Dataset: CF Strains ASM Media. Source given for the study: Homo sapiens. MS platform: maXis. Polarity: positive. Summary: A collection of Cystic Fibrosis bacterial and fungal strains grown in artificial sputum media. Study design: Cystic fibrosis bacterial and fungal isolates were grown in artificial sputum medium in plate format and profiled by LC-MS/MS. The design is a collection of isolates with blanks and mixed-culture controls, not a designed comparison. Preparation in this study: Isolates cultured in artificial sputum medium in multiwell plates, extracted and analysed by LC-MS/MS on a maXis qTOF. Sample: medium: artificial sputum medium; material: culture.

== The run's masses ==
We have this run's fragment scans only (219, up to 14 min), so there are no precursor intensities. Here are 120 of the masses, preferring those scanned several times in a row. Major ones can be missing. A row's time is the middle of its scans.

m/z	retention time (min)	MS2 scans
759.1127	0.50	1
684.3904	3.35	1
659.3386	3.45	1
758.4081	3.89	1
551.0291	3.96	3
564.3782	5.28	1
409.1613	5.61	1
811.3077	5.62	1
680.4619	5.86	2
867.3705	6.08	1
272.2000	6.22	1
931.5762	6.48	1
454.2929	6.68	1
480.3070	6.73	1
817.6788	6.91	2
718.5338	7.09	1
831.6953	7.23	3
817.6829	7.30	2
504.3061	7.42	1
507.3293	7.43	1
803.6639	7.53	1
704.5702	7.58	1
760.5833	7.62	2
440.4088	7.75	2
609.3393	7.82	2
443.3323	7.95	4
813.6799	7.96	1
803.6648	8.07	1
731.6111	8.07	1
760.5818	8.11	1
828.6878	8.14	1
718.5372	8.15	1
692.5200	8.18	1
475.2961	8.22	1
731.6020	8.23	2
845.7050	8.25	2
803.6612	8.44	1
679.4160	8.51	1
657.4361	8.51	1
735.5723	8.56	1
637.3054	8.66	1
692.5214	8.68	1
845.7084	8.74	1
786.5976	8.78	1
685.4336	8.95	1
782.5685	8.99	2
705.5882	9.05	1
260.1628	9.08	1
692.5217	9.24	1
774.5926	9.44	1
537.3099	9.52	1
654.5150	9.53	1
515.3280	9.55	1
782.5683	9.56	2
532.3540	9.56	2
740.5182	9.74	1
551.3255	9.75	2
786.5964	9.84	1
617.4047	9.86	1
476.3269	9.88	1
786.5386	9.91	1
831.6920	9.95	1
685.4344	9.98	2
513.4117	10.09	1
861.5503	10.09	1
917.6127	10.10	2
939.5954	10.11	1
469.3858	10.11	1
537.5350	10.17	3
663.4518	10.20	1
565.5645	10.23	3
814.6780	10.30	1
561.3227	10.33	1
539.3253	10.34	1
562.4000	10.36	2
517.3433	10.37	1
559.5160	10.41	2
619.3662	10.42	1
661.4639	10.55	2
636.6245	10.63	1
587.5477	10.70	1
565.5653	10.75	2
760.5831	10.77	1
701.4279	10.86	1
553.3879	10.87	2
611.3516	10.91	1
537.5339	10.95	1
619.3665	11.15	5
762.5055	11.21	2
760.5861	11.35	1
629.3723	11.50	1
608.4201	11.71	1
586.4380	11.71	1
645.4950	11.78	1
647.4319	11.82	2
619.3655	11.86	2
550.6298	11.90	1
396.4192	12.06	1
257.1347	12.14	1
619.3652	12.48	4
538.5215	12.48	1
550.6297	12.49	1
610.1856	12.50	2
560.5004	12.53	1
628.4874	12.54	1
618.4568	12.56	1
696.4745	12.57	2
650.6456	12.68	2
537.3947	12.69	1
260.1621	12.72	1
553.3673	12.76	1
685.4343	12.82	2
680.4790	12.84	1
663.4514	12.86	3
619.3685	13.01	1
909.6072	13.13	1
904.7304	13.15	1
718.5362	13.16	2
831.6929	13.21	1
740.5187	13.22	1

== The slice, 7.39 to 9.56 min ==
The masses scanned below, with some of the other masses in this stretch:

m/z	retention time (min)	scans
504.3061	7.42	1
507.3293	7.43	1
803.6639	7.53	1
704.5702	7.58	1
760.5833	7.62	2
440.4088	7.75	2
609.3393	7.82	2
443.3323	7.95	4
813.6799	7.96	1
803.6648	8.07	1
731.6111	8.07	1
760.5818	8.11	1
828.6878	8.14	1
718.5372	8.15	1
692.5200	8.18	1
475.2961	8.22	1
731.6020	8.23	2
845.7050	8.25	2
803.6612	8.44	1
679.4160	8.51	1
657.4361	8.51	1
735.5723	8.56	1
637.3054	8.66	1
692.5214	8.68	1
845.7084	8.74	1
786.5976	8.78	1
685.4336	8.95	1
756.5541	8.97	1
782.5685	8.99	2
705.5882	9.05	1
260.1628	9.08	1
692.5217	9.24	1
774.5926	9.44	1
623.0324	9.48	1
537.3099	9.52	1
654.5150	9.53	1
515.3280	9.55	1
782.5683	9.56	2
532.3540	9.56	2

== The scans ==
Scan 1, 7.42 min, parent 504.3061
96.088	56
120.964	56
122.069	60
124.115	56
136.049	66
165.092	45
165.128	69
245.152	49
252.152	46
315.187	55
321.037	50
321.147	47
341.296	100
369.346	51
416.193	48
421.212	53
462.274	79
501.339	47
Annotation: Composition C23H48NNaO7P+; not identified further. A better scan would help confirm this.

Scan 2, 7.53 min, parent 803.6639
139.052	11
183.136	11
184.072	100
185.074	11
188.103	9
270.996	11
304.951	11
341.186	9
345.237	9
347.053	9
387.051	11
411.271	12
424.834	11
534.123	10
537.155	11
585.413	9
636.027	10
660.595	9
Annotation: Ion formula probably C45H92N2O7P+.
Fragment ions: 139.052 C4H12O3P+; 184.072 C5H15NO4P+; 660.595 C42H78NO4+

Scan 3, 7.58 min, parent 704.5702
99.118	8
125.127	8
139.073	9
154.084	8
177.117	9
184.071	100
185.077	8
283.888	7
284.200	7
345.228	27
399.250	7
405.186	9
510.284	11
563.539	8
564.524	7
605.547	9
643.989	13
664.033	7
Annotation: Tentatively the lipid SM 33:2;O2 (C38H75N2O6P, [M+NH4]+).
Fragment ions: 99.118 C7H15+; 184.071 C7H10N3O3+

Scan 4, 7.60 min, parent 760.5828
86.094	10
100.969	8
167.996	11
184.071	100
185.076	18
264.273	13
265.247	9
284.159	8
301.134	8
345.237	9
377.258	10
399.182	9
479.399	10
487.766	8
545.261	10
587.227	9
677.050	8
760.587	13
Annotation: Composition C42H83NO8P+; not identified further.

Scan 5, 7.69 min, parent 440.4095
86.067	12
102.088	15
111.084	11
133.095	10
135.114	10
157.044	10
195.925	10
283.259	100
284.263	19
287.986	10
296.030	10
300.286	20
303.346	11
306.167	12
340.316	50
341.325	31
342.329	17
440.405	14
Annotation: Ion formula probably C27H54NO3+. A better scan would help confirm this. Much of the strong signal is not assigned to this ion.

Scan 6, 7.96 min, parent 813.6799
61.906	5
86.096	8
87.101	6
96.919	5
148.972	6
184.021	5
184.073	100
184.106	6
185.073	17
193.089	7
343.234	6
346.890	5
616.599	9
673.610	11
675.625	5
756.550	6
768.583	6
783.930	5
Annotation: Ion formula probably C47H94N2O6P+.
Fragment ions: 86.096 C5H12N+; 184.073 C5H15NO4P+; 343.234 C14H36N2O5P+

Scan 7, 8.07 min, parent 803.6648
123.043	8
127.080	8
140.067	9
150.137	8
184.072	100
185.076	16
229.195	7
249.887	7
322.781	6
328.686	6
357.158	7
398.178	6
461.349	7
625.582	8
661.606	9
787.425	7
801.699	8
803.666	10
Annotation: Ion formula probably C45H92N2O7P+.
Fragment ions: 123.043 C7H7O2+; 184.072 C5H15NO4P+; 229.195 C17H25+; 803.666 precursor

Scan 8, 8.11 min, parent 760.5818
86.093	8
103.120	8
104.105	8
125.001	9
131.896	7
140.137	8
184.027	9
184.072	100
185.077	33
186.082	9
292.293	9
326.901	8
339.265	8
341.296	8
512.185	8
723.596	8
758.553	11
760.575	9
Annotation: Probably PC 34:1, C42H82NO8P, as [M+H]+.
Fragment ions: 125.001 C2H6O4P+; 184.072 C5H15NO4P+; 339.265 C17H40O4P+

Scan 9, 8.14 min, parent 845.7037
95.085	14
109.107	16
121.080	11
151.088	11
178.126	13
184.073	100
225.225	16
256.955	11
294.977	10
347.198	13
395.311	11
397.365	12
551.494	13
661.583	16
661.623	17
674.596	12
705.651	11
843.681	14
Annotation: Tentatively the lipid PC O-40:2 (C48H94NO7P, [M+NH4]+). A better scan would help confirm this.
Fragment ions: 95.085 C7H11+; 184.073 C5H15NO4P+; 397.365 C25H49O3+

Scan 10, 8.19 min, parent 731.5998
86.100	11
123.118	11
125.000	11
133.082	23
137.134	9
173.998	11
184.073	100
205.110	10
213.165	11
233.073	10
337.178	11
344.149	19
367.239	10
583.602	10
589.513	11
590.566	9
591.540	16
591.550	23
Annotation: Ion formula probably C41H84N2O6P+. A better scan would help confirm this.
Fragment ions: 125.000 C2H6O4P+; 184.073 C5H15NO4P+; 213.165 C16H21+; 590.566 C35H77NO3P+

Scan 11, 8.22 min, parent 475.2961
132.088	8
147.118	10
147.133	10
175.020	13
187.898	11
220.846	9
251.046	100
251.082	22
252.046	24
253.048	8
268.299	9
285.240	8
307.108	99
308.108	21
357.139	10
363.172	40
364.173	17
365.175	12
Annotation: Ion formula probably C28H44O4P+. A better scan would help confirm this.
Candidates for C28H43O4P [M+H]+, with the chance of each: 16% CC(C)(C)CC(C)(C)c1ccc(OP(=O)(O)Oc2ccc(C(C)(C)CC(C)(C)C)cc2)cc1; 10% bis(4-tert-butylphenyl) 2-ethylhexyl phosphate, CCCCC(CC)COP(=O)(Oc1ccc(C(C)(C)C)cc1)Oc1ccc(C(C)(C)C)cc1; 5% bis(2,4-ditert-butylphenyl) hydrogen phosphate, CC(C)(C)c1ccc(OP(=O)(O)Oc2ccc(C(C)(C)C)cc2C(C)(C)C)c(C(C)(C)C)c1; 3% bis(4-octylphenyl) hydrogen phosphate, CCCCCCCCc1ccc(OP(=O)(O)Oc2ccc(CCCCCCCC)cc2)cc1; 66% other
Fragment ions: 251.046 C12H12O4P+; 251.082 C13H16O3P+; 307.108 C16H20O4P+; 363.172 C20H28O4P+

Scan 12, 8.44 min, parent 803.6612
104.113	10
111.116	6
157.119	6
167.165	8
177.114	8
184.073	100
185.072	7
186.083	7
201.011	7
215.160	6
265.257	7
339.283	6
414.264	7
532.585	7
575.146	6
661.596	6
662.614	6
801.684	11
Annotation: Tentatively the lipid SM 40:1;O3 (C45H91N2O7P, [M+H]+).
Fragment ions: 111.116 C8H15+; 184.073 C5H15NO4P+; 532.585 C37H74N+

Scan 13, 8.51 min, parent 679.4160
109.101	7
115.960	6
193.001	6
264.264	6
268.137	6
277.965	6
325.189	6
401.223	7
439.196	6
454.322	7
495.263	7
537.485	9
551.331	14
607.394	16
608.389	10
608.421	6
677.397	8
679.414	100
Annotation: Ion formula probably C39H60NaO8+. Another ion of the same compound would help confirm this.

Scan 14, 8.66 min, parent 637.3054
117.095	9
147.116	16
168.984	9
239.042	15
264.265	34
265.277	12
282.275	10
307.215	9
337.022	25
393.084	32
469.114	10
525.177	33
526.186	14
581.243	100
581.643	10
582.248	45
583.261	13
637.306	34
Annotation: Neutral losses: C4H8 to 581.243. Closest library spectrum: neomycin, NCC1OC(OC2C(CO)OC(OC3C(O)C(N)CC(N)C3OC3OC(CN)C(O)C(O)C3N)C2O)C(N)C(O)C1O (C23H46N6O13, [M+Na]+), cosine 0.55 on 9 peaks; too weak to name it.

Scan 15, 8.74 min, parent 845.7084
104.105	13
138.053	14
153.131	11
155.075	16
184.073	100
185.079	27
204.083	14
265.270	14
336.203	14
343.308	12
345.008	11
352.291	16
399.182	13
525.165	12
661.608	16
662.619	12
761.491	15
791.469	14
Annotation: Tentatively the lipid PC O-40:2 (C48H94NO7P, [M+NH4]+).

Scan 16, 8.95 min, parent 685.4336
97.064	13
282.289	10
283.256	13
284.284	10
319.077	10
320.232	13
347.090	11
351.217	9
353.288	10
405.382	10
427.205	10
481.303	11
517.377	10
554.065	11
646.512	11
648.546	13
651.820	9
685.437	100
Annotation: Composition C42H63NaO4P+; not identified further. Another ion of the same compound would help confirm this.

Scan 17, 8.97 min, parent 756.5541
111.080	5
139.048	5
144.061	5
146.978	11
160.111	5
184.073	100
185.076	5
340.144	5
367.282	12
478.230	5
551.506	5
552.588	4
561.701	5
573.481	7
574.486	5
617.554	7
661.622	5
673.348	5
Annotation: Probably PC 34:3, C42H78NO8P, as [M+H]+.
Fragment ions: 111.080 C7H11O+; 160.111 C11H14N+; 184.073 C5H15NO4P+; 367.282 C22H39O4+; 574.486 C36H64NO4+; 617.554 C40H73O4+

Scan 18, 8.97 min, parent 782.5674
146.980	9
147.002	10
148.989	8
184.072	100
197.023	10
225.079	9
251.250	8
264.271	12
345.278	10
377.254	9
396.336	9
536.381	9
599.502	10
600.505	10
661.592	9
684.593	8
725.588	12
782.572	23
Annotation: Probably PC 36:4, C44H80NO8P, as [M+H]+.
Fragment ions: 184.072 C5H15NO4P+; 264.271 C18H34N+; 345.278 C23H37O2+; 599.502 C39H67O4+; 684.593 C44H78NO4+; 782.572 precursor

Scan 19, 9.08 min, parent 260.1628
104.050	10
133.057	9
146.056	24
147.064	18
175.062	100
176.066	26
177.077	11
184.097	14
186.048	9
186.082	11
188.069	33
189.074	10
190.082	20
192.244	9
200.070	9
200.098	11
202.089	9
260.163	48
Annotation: Ion C16H22NO2+, likely [M+H]+ of C16H21NO2; structure open.

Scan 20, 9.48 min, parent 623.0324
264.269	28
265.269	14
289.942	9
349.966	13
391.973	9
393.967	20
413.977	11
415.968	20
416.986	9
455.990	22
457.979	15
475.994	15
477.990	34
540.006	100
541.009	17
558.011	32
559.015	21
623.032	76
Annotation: Neutral losses: CH2O2 + H2O to 559.015.

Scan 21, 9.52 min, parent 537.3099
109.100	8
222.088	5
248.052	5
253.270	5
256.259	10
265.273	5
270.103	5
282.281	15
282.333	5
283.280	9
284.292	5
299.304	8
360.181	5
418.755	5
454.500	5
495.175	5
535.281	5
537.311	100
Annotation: Ion formula probably C33H42N2NaO3+. Another ion of the same compound would help confirm this.

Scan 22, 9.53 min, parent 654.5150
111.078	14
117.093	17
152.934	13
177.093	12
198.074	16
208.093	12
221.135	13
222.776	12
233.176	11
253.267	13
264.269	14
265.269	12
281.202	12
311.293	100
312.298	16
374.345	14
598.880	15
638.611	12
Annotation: Ion formula probably C34H72NO10+. A better scan would help confirm this.

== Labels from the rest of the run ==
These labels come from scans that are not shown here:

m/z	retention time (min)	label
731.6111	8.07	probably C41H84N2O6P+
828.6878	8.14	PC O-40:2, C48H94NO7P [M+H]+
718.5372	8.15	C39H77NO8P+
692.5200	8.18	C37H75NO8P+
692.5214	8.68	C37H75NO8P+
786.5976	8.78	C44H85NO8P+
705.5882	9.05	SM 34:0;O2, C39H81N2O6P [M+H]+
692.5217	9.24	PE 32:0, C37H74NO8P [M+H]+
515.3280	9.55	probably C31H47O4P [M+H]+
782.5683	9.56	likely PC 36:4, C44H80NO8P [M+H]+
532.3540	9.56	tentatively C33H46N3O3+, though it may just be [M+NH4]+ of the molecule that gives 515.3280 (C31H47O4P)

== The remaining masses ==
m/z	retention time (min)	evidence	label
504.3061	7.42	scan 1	probably C23H48NNaO7P+
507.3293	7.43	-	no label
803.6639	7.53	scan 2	tentatively C45H92N2O7P+
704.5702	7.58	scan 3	tentatively SM 33:2;O2, C38H75N2O6P [M+NH4]+
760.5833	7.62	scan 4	probably C42H83NO8P+
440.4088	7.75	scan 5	tentatively C27H54NO3+ (the spectrum may be mixed)
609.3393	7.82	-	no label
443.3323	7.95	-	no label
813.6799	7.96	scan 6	tentatively C47H94N2O6P+
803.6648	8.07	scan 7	tentatively C45H92N2O7P+
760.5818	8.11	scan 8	likely PC 34:1, C42H82NO8P [M+H]+
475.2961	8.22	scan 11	tentatively C28H44O4P+
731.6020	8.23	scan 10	tentatively C41H84N2O6P+
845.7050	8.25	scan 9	tentatively PC O-40:2, C48H94NO7P [M+NH4]+
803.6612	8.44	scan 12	tentatively SM 40:1;O3, C45H91N2O7P [M+H]+
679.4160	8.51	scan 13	tentatively C39H60NaO8+
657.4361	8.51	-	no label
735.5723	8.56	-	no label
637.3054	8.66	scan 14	no label
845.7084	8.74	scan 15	tentatively PC O-40:2, C48H94NO7P [M+NH4]+
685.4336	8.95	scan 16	probably C42H63NaO4P+
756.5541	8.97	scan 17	likely PC 34:3, C42H78NO8P [M+H]+
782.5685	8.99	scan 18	likely PC 36:4, C44H80NO8P [M+H]+
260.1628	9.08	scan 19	probably C16H21NO2 [M+H]+
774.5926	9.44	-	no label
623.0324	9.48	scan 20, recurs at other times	no label (perhaps background, or a peak's tail)
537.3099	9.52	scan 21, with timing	tentatively C33H42N2NaO3+, though it may just be [M+Na]+ of the molecule that gives 515.3280 (C31H47O4P)
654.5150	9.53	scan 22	tentatively C34H72NO10+